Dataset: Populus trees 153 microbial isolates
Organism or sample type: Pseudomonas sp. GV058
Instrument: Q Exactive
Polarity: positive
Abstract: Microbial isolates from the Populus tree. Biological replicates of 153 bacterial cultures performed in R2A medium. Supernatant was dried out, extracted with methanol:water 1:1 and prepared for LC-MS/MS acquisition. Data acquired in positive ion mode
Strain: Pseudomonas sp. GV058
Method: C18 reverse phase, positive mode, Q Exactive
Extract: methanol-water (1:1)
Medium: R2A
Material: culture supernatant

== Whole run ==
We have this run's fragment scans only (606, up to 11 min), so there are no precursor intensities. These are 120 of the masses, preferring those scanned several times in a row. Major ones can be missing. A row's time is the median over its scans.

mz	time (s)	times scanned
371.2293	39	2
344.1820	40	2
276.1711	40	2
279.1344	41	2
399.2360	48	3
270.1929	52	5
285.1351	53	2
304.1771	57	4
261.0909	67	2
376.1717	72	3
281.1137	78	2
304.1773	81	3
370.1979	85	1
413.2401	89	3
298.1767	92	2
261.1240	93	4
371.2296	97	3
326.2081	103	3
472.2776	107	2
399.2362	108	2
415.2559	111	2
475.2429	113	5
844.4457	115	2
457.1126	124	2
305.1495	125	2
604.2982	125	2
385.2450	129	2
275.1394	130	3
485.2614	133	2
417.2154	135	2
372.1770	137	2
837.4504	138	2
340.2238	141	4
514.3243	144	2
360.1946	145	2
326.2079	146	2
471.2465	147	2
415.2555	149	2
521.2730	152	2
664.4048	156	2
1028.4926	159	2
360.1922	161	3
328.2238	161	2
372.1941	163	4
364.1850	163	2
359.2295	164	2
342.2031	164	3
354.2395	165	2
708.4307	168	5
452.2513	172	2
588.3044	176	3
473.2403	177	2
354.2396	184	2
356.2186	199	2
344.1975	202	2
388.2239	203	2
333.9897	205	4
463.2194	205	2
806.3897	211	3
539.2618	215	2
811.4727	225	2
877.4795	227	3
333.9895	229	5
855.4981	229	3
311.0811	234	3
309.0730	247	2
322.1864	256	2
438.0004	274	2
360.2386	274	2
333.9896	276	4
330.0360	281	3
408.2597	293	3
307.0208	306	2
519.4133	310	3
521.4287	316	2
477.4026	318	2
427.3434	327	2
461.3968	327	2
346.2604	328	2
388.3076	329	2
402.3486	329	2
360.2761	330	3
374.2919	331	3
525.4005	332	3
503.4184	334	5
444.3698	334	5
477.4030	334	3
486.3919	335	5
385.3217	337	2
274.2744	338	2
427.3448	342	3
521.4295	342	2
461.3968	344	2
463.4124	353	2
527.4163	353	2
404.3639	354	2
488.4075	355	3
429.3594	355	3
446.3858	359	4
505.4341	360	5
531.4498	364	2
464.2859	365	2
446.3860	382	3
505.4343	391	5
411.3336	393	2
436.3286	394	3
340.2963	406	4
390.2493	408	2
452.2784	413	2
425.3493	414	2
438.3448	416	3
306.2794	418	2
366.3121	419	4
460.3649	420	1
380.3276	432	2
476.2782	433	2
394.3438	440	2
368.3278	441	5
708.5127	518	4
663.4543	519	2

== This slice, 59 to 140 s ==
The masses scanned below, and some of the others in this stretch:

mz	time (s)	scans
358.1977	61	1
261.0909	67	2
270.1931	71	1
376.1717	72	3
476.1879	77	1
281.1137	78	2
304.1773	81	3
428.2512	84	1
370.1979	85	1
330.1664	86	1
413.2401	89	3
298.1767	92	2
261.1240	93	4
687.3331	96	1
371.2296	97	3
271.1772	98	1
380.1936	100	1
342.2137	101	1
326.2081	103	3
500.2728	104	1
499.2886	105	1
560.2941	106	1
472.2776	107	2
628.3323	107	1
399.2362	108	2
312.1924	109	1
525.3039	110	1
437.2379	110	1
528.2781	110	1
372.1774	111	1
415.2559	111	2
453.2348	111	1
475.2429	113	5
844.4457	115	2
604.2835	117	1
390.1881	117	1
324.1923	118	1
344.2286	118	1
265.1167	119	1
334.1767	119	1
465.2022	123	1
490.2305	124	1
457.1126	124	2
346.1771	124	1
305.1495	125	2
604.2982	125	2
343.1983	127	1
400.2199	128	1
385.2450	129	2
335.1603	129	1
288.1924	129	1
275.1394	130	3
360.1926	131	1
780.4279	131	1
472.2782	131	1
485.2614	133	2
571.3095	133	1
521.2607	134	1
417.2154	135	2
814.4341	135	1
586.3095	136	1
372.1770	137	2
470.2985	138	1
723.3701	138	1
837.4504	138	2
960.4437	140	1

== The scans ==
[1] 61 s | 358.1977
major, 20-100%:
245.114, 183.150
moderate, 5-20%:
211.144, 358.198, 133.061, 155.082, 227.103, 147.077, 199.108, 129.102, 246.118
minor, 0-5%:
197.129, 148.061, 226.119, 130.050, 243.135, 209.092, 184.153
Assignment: Tentatively Ile-Pro-Glu, CCC(C)C(N)C(=O)N1CCCC1C(=O)NC(CCC(=O)O)C(=O)O or a related isomer (C16H27N3O6, [M+H]+).
Ranked candidates for C16H27N3O6 [M+H]+: Ile-Pro-Glu, CCC(C)C(N)C(=O)N1CCCC1C(=O)NC(CCC(=O)O)C(=O)O, p=16% | Leu-Pro-Glu, CC(C)CC(N)C(=O)N1CCCC1C(=O)NC(CCC(=O)O)C(=O)O, p=10% | other, p=74%
Assigned peaks: 129.102 C6H13N2O+ | 130.050 C5H8NO3+ | 133.061 C4H9N2O3+ | 147.077 C5H11N2O3+ | 148.061 C5H10NO4+ | 155.082 C7H11N2O2+ | 183.150 C10H19N2O+ | 197.129 C10H17N2O2+ | 199.108 C9H15N2O3+ | 211.144 C11H19N2O2+ | 226.119 C10H16N3O3+ | 227.103 C10H15N2O4+ | 243.135 C11H19N2O4+ | 245.114 C10H17N2O5+ | 358.198 C16H28N3O6+ (precursor)

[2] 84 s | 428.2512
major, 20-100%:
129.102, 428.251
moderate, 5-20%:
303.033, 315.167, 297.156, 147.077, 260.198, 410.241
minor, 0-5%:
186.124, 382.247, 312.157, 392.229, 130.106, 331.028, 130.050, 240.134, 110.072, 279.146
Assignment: C19H34N5O6+; most likely C19H33N5O6 as [M+H]+. No structure assigned.
Assigned peaks: 129.102 C6H13N2O+ | 147.077 C5H11N2O3+ | 186.124 C8H16N3O2+ | 260.198 C12H26N3O3+ | 297.156 C13H21N4O4+ | 315.167 C13H23N4O5+ | 410.241 C19H32N5O5+ (loss of H2O) | 428.251 C19H34N5O6+ (precursor)

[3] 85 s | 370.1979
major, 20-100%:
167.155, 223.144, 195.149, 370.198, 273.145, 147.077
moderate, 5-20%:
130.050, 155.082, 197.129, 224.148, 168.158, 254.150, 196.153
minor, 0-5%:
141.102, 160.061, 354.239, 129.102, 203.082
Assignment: C17H28N3O6+; most likely C17H27N3O6 as [M+H]+. No structure assigned.
Assigned peaks: 130.050 C5H8NO3+ | 141.102 C7H13N2O+ | 147.077 C5H11N2O3+ | 155.082 C7H11N2O2+ | 160.061 C6H10NO4+ | 167.155 C10H19N2+ | 195.149 C11H19N2O+ | 197.129 C10H17N2O2+ | 223.144 C12H19N2O2+ | 254.150 C12H20N3O3+ | 273.145 C12H21N2O5+ (loss of C5H7NO) | 370.198 C17H28N3O6+ (precursor)

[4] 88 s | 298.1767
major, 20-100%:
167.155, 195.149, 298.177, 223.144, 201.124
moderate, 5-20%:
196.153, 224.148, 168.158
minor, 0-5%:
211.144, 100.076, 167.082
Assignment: Ion formula probably C14H24N3O4+.
Assigned peaks: 167.155 C10H19N2+ | 195.149 C11H19N2O+ | 201.124 C9H17N2O3+ (loss of C5H7NO) | 223.144 C12H19N2O2+ (loss of C2H5NO2) | 298.177 C14H24N3O4+ (precursor)

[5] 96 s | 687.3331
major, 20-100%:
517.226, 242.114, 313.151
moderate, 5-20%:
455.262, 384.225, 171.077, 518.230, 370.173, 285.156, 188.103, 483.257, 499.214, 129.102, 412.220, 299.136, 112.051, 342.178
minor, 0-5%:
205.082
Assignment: C28H47N8O12+; most likely C28H46N8O12 as [M+H]+. No structure assigned.
Assigned peaks: 112.051 C4H6N3O+ | 129.102 C6H13N2O+ | 171.077 C7H11N2O3+ | 188.103 C7H14N3O3+ | 205.082 C7H13N2O5+ | 242.114 C10H16N3O4+ | 342.178 C14H24N5O5+ | 370.173 C15H24N5O6+ | 384.225 C17H30N5O5+ | 455.262 C20H35N6O6+ | 499.214 C20H31N6O9+ | 517.226 C20H33N6O10+

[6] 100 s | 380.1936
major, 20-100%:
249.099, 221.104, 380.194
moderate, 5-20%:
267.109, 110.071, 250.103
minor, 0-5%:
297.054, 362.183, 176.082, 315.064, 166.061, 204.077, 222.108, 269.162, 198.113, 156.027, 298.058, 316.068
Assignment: C17H26N5O5+; most likely C17H25N5O5 as [M+H]+. No structure assigned. Class: Polypeptides.
Assigned peaks: 110.071 C5H8N3+ | 176.082 C9H10N3O+ | 221.104 C10H13N4O2+ | 249.099 C11H13N4O3+ | 267.109 C11H15N4O4+ | 362.183 C17H24N5O4+ (loss of H2O) | 380.194 C17H26N5O5+ (precursor)

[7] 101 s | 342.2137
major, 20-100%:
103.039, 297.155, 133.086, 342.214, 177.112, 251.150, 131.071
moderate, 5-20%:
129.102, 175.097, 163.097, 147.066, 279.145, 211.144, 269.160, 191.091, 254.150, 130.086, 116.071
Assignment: C15H28N5O4+; most likely C15H27N5O4 as [M+H]+. No structure assigned. This scan alone may not settle the call.
Assigned peaks: 103.039 C4H7O3+ | 116.071 C5H10NO2+ | 129.102 C6H13N2O+ | 130.086 C6H12NO2+ | 131.071 C6H11O3+ | 147.066 C6H11O4+ | 163.097 C7H15O4+ | 175.097 C8H15O4+ | 211.144 C11H19N2O2+ | 251.150 C12H19N4O2+ (loss of C3H9NO2) | 254.150 C12H20N3O3+ (loss of C3H8N2O) | 269.160 C12H21N4O3+ (loss of C3H7NO) | 279.145 C13H19N4O3+ | 297.155 C13H21N4O4+ (loss of C2H7N) | 342.214 C15H28N5O4+ (precursor)

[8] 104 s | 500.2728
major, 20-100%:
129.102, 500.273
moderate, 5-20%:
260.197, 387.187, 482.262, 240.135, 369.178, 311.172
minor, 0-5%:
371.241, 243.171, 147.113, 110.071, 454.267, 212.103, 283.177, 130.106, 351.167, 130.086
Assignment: Ion formula probably C22H38N5O8+.
Assigned peaks: 129.102 C6H13N2O+ | 240.135 C11H18N3O3+ | 260.197 C12H26N3O3+ | 311.172 C14H23N4O4+ | 369.178 C16H25N4O6+ | 387.187 C16H27N4O7+ | 482.262 C22H36N5O7+ (loss of H2O) | 500.273 C22H38N5O8+ (precursor)

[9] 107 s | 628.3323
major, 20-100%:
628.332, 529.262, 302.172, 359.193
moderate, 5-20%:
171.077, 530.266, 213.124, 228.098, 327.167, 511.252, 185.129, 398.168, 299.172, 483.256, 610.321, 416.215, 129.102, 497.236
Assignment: Ion formula probably C27H46N7O10+.
Assigned peaks: 129.102 C6H13N2O+ | 171.077 C7H11N2O3+ | 185.129 C9H17N2O2+ | 213.124 C10H17N2O3+ | 228.098 C9H14N3O4+ | 299.172 C13H23N4O4+ | 327.167 C14H23N4O5+ | 359.193 C15H27N4O6+ | 398.168 C16H24N5O7+ | 416.215 C17H30N5O7+ | 483.256 C21H35N6O7+ | 497.236 C21H33N6O8+ | 511.252 C22H35N6O8+ | 529.262 C22H37N6O9+ (loss of C5H9NO) | 610.321 C27H44N7O9+ (loss of H2O) | 628.332 C27H46N7O10+ (precursor)

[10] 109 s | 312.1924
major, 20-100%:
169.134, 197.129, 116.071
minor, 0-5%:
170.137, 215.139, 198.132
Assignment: Tentatively Pro-Val-Pro, CC(C)C(NC(=O)C1CCCN1)C(=O)N1CCCC1C(=O)O or a related isomer (C15H25N3O4, [M+H]+). Class: Carboxylic acids and derivatives.
Ranked candidates for C15H25N3O4 [M+H]+: Pro-Val-Pro, CC(C)C(NC(=O)C1CCCN1)C(=O)N1CCCC1C(=O)O, p=30% | Val-pro-pro, CC(C)C(N)C(=O)N1CCCC1C(=O)N1CCCC1C(=O)O, p=11% | other, p=59%
Assigned peaks: 116.071 C5H10NO2+ | 169.134 C9H17N2O+ | 197.129 C10H17N2O2+

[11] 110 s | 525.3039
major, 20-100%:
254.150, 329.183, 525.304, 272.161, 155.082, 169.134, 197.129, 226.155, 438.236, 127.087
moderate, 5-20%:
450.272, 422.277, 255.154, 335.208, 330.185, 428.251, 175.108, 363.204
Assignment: C24H41N6O7+; most likely C24H40N6O7 as [M+H]+. No structure assigned. Class: Polypeptides.
Ranked candidates for C24H40N6O7 [M+H]+: CC(C)C(NC(=O)C1CCCN1)C(=O)NCC(=O)N1CCCC1C(=O)NC(C(=O)NCC(=O)O)C(C)C (in silico), p=21% | other, p=79%
Assigned peaks: 127.087 C6H11N2O+ | 155.082 C7H11N2O2+ | 169.134 C9H17N2O+ | 175.108 C7H15N2O3+ | 197.129 C10H17N2O2+ | 226.155 C11H20N3O2+ | 254.150 C12H20N3O3+ | 272.161 C12H22N3O4+ | 329.183 C14H25N4O5+ | 422.277 C21H36N5O4+ | 428.251 C19H34N5O6+ (loss of C5H7NO) | 438.236 C20H32N5O6+ (loss of C4H9NO) | 450.272 C22H36N5O5+ (loss of C2H5NO2) | 525.304 C24H41N6O7+ (precursor)

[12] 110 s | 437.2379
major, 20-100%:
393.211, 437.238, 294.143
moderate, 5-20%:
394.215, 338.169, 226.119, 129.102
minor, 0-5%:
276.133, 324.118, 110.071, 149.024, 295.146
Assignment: C19H34N4NaO6+; most likely C19H34N4O6 as [M+Na]+. No structure assigned.
Assigned peaks: 129.102 C6H13N2O+ | 226.119 C10H16N3O3+ | 276.133 C12H19N3NaO3+ | 294.143 C12H21N3NaO4+ | 338.169 C14H25N3NaO5+ (loss of C5H9NO) | 393.211 C17H30N4NaO5+ (loss of C2H4O) | 437.238 C19H34N4NaO6+ (precursor)

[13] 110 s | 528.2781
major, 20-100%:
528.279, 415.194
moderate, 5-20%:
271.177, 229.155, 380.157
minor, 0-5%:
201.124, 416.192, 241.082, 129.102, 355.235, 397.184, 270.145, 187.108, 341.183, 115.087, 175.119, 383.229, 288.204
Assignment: C22H38N7O8+; most likely C22H37N7O8 as [M+H]+. No structure assigned.
Assigned peaks: 115.087 C5H11N2O+ | 129.102 C6H13N2O+ | 175.119 C6H15N4O2+ | 187.108 C8H15N2O3+ | 201.124 C9H17N2O3+ | 229.155 C11H21N2O3+ | 241.082 C10H13N2O5+ | 270.145 C12H20N3O4+ | 271.177 C12H23N4O3+ | 288.204 C12H26N5O3+ | 341.183 C15H25N4O5+ | 355.235 C17H31N4O4+ | 380.157 C16H22N5O6+ | 383.229 C18H31N4O5+ | 397.184 C16H25N6O6+ | 415.194 C16H27N6O7+ | 416.192 C20H26N5O5+ | 528.279 C22H38N7O8+ (precursor)

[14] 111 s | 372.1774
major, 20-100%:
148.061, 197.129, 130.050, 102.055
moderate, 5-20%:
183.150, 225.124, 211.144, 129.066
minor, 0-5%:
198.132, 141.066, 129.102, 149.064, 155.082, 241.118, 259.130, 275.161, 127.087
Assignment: C16H26N3O7+; most likely C16H25N3O7 as [M+H]+. No structure assigned. Class: Polypeptides.
Ranked candidates for C16H25N3O7 [M+H]+: CC(C)CC(NC(=O)C1CCC(=O)N1)C(=O)NC(CCC(=O)O)C(=O)O (in silico), p=11% | CCC(C)C(NC(=O)C1CCC(=O)N1)C(=O)NC(CCC(=O)O)C(=O)O (in silico), p=3% | other, p=86%
Assigned peaks: 102.055 C4H8NO2+ | 129.066 C5H9N2O2+ | 129.102 C6H13N2O+ | 130.050 C5H8NO3+ | 141.066 C6H9N2O2+ | 148.061 C5H10NO4+ | 183.150 C10H19N2O+ | 197.129 C10H17N2O2+ | 211.144 C11H19N2O2+ | 225.124 C11H17N2O3+

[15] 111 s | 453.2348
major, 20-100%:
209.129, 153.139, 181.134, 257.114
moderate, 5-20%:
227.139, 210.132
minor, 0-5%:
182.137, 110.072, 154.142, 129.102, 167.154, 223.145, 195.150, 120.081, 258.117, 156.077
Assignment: C21H33N4O7+; most likely C21H32N4O7 as [M+H]+. No structure assigned.
Assigned peaks: 110.072 C5H8N3+ | 153.139 C9H17N2+ | 181.134 C10H17N2O+ | 209.129 C11H17N2O2+ | 227.139 C11H19N2O3+ | 257.114 C11H17N2O5+

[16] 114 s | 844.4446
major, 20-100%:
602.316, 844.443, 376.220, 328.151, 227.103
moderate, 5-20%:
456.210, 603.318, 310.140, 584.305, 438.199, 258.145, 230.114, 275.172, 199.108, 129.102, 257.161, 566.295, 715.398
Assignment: Ion formula probably C36H62N9O14+.
Assigned peaks: 129.102 C6H13N2O+ | 199.108 C9H15N2O3+ | 227.103 C10H15N2O4+ | 257.161 C11H21N4O3+ | 715.398 C31H55N8O11+ | 844.443 C36H62N9O14+ (precursor)

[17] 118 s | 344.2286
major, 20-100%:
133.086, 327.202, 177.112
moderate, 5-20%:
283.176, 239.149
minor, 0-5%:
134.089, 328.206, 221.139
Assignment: [M+NH4]+ of C14H30O8, probably heptaethylene glycol, OCCOCCOCCOCCOCCOCCOCCO. Class: Organooxygen compounds.
Ranked candidates for C14H30O8 [M+NH4]+: heptaethylene glycol, OCCOCCOCCOCCOCCOCCOCCO, p=80% | other, p=20%
Assigned peaks: 133.086 C6H13O3+ (piece *CCOCCOCCO) | 177.112 C8H17O4+ (piece *CCOCCOCCOCCO) | 239.149 C10H23O6+ (piece *OCCOCCOCCOCCOCCO) | 283.176 C12H27O7+ (piece *OCCOCCOCCOCCOCCOCCO) | 327.202 C14H31O8+ (loss of NH3)

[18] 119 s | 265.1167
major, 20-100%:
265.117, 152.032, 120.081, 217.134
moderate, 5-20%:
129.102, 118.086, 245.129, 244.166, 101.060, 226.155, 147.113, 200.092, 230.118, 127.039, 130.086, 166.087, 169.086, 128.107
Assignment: Fragments with one fitting formula: 169.086 C9H13O3+, 147.113 C6H15N2O2+, 130.086 C6H12NO2+, 129.102 C6H13N2O+, 128.107 C7H14NO+, 127.039 C6H7O3+, 120.081 C8H10N+, 118.086 C5H12NO2+, 101.060 C5H9O2+. Commonly read as 120.081 (phenylalanine immonium), though other structures fit. Formula: undetermined. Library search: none.

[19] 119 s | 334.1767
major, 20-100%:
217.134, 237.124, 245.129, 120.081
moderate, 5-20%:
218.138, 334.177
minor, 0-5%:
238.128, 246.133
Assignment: Tentatively Pro-Phe-Ala, CC(NC(=O)C(Cc1ccccc1)NC(=O)C1CCCN1)C(=O)O or a related isomer (C17H23N3O4, [M+H]+). Class: Polypeptides.
Ranked candidates for C17H23N3O4 [M+H]+: Pro-Phe-Ala, CC(NC(=O)C(Cc1ccccc1)NC(=O)C1CCCN1)C(=O)O, p=42% | other, p=58%
Assigned peaks: 120.081 C8H10N+ | 217.134 C13H17N2O+ | 237.124 C12H17N2O3+ (loss of C5H7NO) | 245.129 C14H17N2O2+ (loss of C3H7NO2) | 334.177 C17H24N3O4+ (precursor)

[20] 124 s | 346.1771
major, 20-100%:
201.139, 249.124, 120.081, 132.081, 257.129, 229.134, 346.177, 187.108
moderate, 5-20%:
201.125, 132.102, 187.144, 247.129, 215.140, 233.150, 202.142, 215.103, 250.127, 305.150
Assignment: Tentative formulas, best first: C18H24N3O4+ 0.77. If right, neutral C18H23N3O4, [M+H]+. If C18H24N3O4+: assigned product ions: 305.150 C16H21N2O4+, 257.129 C15H17N2O2+, 249.124 C13H17N2O3+, 229.134 C14H17N2O+, 215.140 C10H19N2O3+, 215.103 C9H15N2O4+, 201.139 C13H17N2+, 201.125 C9H17N2O3+, 187.144 C9H19N2O2+, 187.108 C8H15N2O3+, 132.102 C6H14NO2+, 132.081 C9H10N+, 120.081 C8H10N+. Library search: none.

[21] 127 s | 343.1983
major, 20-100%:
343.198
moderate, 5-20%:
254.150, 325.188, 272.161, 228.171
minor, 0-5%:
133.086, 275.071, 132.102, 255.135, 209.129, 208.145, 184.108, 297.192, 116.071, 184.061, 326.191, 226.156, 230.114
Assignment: Ion formula probably C15H27N4O5+.
Assigned peaks: 116.071 C5H10NO2+ | 132.102 C6H14NO2+ | 133.086 C6H13O3+ | 184.061 C8H10NO4+ | 184.108 C8H14N3O2+ | 208.145 C11H18N3O+ | 209.129 C11H17N2O2+ | 226.156 C11H20N3O2+ | 228.171 C11H22N3O2+ | 230.114 C9H16N3O4+ | 254.150 C12H20N3O3+ (loss of C3H7NO2) | 255.135 C12H19N2O4+ (loss of C3H8N2O) | 272.161 C12H22N3O4+ (loss of C3H5NO) | 297.192 C14H25N4O3+ (loss of CH2O2) | 325.188 C15H25N4O4+ (loss of H2O) | 343.198 C15H27N4O5+ (precursor)

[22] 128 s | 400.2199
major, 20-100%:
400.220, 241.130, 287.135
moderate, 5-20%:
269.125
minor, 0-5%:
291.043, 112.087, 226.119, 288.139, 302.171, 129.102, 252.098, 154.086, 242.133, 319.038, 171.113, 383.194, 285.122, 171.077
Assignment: Fragments with one fitting formula: 171.113 C8H15N2O2+, 171.077 C7H11N2O3+, 154.086 C8H12NO2+, 129.102 C6H13N2O+, 112.087 C5H10N3+. Tentative formulas, best first: C17H30N5O6+ 0.45. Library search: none.

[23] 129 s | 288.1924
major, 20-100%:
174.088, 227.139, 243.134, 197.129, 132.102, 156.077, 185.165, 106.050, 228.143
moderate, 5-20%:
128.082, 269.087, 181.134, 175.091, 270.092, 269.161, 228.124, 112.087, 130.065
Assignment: Ion formula probably C13H26N3O4+. This scan alone may not settle the call.
Assigned peaks: 106.050 C3H8NO3+ | 112.087 C5H10N3+ | 128.082 C5H10N3O+ | 130.065 C9H8N+ | 132.102 C6H14NO2+ | 156.077 C6H10N3O2+ | 174.088 C6H12N3O3+ | 181.134 C10H17N2O+ | 185.165 C10H21N2O+ | 197.129 C10H17N2O2+ (loss of C3H9NO2) | 227.139 C11H19N2O3+ (loss of C2H7NO) | 228.124 C11H18NO4+ (loss of C2H8N2) | 243.134 C11H19N2O4+ (loss of C2H7N)

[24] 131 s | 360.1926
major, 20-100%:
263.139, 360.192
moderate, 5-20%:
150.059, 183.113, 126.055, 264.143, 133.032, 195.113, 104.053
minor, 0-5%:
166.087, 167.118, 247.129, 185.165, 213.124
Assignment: Tentatively Pro-Pro-Phe, O=C(O)C(Cc1ccccc1)NC(=O)C1CCCN1C(=O)C1CCCN1 or a related isomer (C19H25N3O4, [M+H]+). Class: Polypeptides.
Assigned peaks: 126.055 C6H8NO2+ | 183.113 C9H15N2O2+ | 195.113 C10H15N2O2+ | 263.139 C14H19N2O3+ (loss of C5H7NO) | 360.192 C19H26N3O4+ (precursor)

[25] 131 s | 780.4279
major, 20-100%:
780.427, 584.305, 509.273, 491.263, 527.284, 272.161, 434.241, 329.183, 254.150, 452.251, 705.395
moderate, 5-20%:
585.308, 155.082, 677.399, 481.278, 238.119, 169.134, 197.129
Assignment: Ion formula probably C35H58N9O11+.
Assigned peaks: 155.082 C7H11N2O2+ | 169.134 C9H17N2O+ | 197.129 C10H17N2O2+ | 238.119 C11H16N3O3+ | 254.150 C12H20N3O3+ | 272.161 C12H22N3O4+ | 677.399 C32H53N8O8+ | 705.395 C33H53N8O9+ (loss of C2H5NO2) | 780.427 C35H58N9O11+ (precursor)

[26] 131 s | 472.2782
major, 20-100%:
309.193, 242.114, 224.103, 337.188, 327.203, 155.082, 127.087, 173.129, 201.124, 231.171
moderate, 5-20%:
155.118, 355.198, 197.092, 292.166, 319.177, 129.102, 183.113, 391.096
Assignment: Ion formula probably C21H38N5O7+.
Assigned peaks: 127.087 C6H11N2O+ | 129.102 C6H13N2O+ | 155.082 C7H11N2O2+ | 155.118 C8H15N2O+ | 173.129 C8H17N2O2+ | 183.113 C9H15N2O2+ | 197.092 C9H13N2O3+ | 201.124 C9H17N2O3+ | 224.103 C10H14N3O3+ | 231.171 C11H23N2O3+ | 242.114 C10H16N3O4+ | 292.166 C15H22N3O3+ | 309.193 C15H25N4O3+ | 327.203 C15H27N4O4+ | 337.188 C16H25N4O4+ | 355.198 C16H27N4O5+

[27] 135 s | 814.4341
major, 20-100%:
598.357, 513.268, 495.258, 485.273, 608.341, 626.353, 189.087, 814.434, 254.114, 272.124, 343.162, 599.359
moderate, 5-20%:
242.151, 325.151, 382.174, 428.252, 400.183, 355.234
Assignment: Formula: undetermined. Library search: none.

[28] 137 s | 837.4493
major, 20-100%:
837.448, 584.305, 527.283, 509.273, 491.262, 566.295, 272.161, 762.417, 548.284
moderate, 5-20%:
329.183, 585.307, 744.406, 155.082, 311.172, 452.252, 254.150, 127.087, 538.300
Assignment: Losses from the precursor: C2H5NO2 to 762.417. Fragments with one fitting formula: 155.082 C7H11N2O2+, 127.087 C6H11N2O+. Formula: undetermined. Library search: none.

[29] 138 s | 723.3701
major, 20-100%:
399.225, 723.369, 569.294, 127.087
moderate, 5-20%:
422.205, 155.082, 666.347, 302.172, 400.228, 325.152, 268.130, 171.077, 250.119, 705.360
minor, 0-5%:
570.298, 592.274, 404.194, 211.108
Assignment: Tentative formulas, best first: C36H55N2O13+ 0.52. If right, neutral C36H54N2O13, [M+H]+. If C36H55N2O13+: fragment formulas: 705.360 C36H53N2O12+, 666.347 C34H52NO12+, 592.274 C30H42NO11+, 171.077 C7H11N2O3+, 155.082 C7H11N2O2+, 127.087 C6H11N2O+. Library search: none.

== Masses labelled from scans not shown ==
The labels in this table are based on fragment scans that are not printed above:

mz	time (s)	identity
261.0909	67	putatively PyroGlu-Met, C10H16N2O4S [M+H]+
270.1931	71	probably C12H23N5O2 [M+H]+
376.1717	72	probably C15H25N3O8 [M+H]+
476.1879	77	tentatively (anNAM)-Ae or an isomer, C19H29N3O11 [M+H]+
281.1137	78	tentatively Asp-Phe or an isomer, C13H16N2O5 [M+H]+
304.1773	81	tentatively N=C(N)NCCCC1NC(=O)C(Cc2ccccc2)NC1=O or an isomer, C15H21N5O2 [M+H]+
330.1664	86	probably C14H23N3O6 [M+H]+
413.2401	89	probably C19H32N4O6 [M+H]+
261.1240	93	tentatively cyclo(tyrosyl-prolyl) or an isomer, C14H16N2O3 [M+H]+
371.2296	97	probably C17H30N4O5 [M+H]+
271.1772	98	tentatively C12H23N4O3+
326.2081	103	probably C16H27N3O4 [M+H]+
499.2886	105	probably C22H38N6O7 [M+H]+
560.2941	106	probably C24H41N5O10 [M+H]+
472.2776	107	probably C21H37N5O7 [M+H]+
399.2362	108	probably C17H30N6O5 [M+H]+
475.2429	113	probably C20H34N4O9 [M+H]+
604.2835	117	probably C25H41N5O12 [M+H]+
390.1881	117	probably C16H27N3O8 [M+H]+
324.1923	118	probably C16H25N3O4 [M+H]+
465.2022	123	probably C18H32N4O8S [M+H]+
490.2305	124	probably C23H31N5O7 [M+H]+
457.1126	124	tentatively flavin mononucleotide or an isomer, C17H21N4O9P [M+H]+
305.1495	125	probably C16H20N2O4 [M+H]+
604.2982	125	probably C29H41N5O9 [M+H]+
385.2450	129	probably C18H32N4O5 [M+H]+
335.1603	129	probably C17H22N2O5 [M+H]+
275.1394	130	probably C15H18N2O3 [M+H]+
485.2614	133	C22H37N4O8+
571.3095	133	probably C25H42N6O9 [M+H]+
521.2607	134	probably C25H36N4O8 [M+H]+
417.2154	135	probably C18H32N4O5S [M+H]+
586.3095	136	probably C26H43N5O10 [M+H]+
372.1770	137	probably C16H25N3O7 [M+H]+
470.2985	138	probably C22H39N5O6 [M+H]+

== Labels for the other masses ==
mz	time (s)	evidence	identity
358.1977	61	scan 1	tentatively Ile-Pro-Glu or an isomer, C16H27N3O6 [M+H]+
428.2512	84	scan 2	probably C19H33N5O6 [M+H]+
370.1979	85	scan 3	probably C17H27N3O6 [M+H]+
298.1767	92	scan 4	tentatively C14H24N3O4+
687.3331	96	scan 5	probably C28H46N8O12 [M+H]+
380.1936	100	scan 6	probably C17H25N5O5 [M+H]+
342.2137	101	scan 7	probably C15H27N5O4 [M+H]+
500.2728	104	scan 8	tentatively C22H38N5O8+
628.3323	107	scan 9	tentatively C27H46N7O10+
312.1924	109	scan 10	tentatively Pro-Val-Pro or an isomer, C15H25N3O4 [M+H]+
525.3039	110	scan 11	probably C24H40N6O7 [M+H]+
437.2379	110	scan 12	probably C19H34N4O6 [M+Na]+
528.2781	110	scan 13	probably C22H37N7O8 [M+H]+
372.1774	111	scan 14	probably C16H25N3O7 [M+H]+
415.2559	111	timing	probably [M+H]+ of the molecule that gives 437.2379 (C19H34N4O6)
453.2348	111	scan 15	probably C21H32N4O7 [M+H]+
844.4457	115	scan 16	tentatively C36H62N9O14+
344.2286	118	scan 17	likely heptaethylene glycol, C14H30O8 [M+NH4]+, usually a lab contaminant
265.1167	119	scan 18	unknown
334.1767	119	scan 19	tentatively Pro-Phe-Ala or an isomer, C17H23N3O4 [M+H]+
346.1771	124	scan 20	unknown
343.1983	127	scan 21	tentatively C15H27N4O5+
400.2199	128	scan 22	unknown
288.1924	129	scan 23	tentatively C13H26N3O4+
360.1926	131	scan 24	tentatively Pro-Pro-Phe or an isomer, C19H25N3O4 [M+H]+
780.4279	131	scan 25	tentatively C35H58N9O11+
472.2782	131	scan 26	tentatively C21H38N5O7+
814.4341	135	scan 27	unknown
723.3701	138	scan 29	unknown
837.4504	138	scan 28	unknown
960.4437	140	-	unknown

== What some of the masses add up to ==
- At 110 s, 2 masses probably come from one molecule, C19H34N4O6: 437.2379 [M+Na]+ and 415.2559 [M+H]+.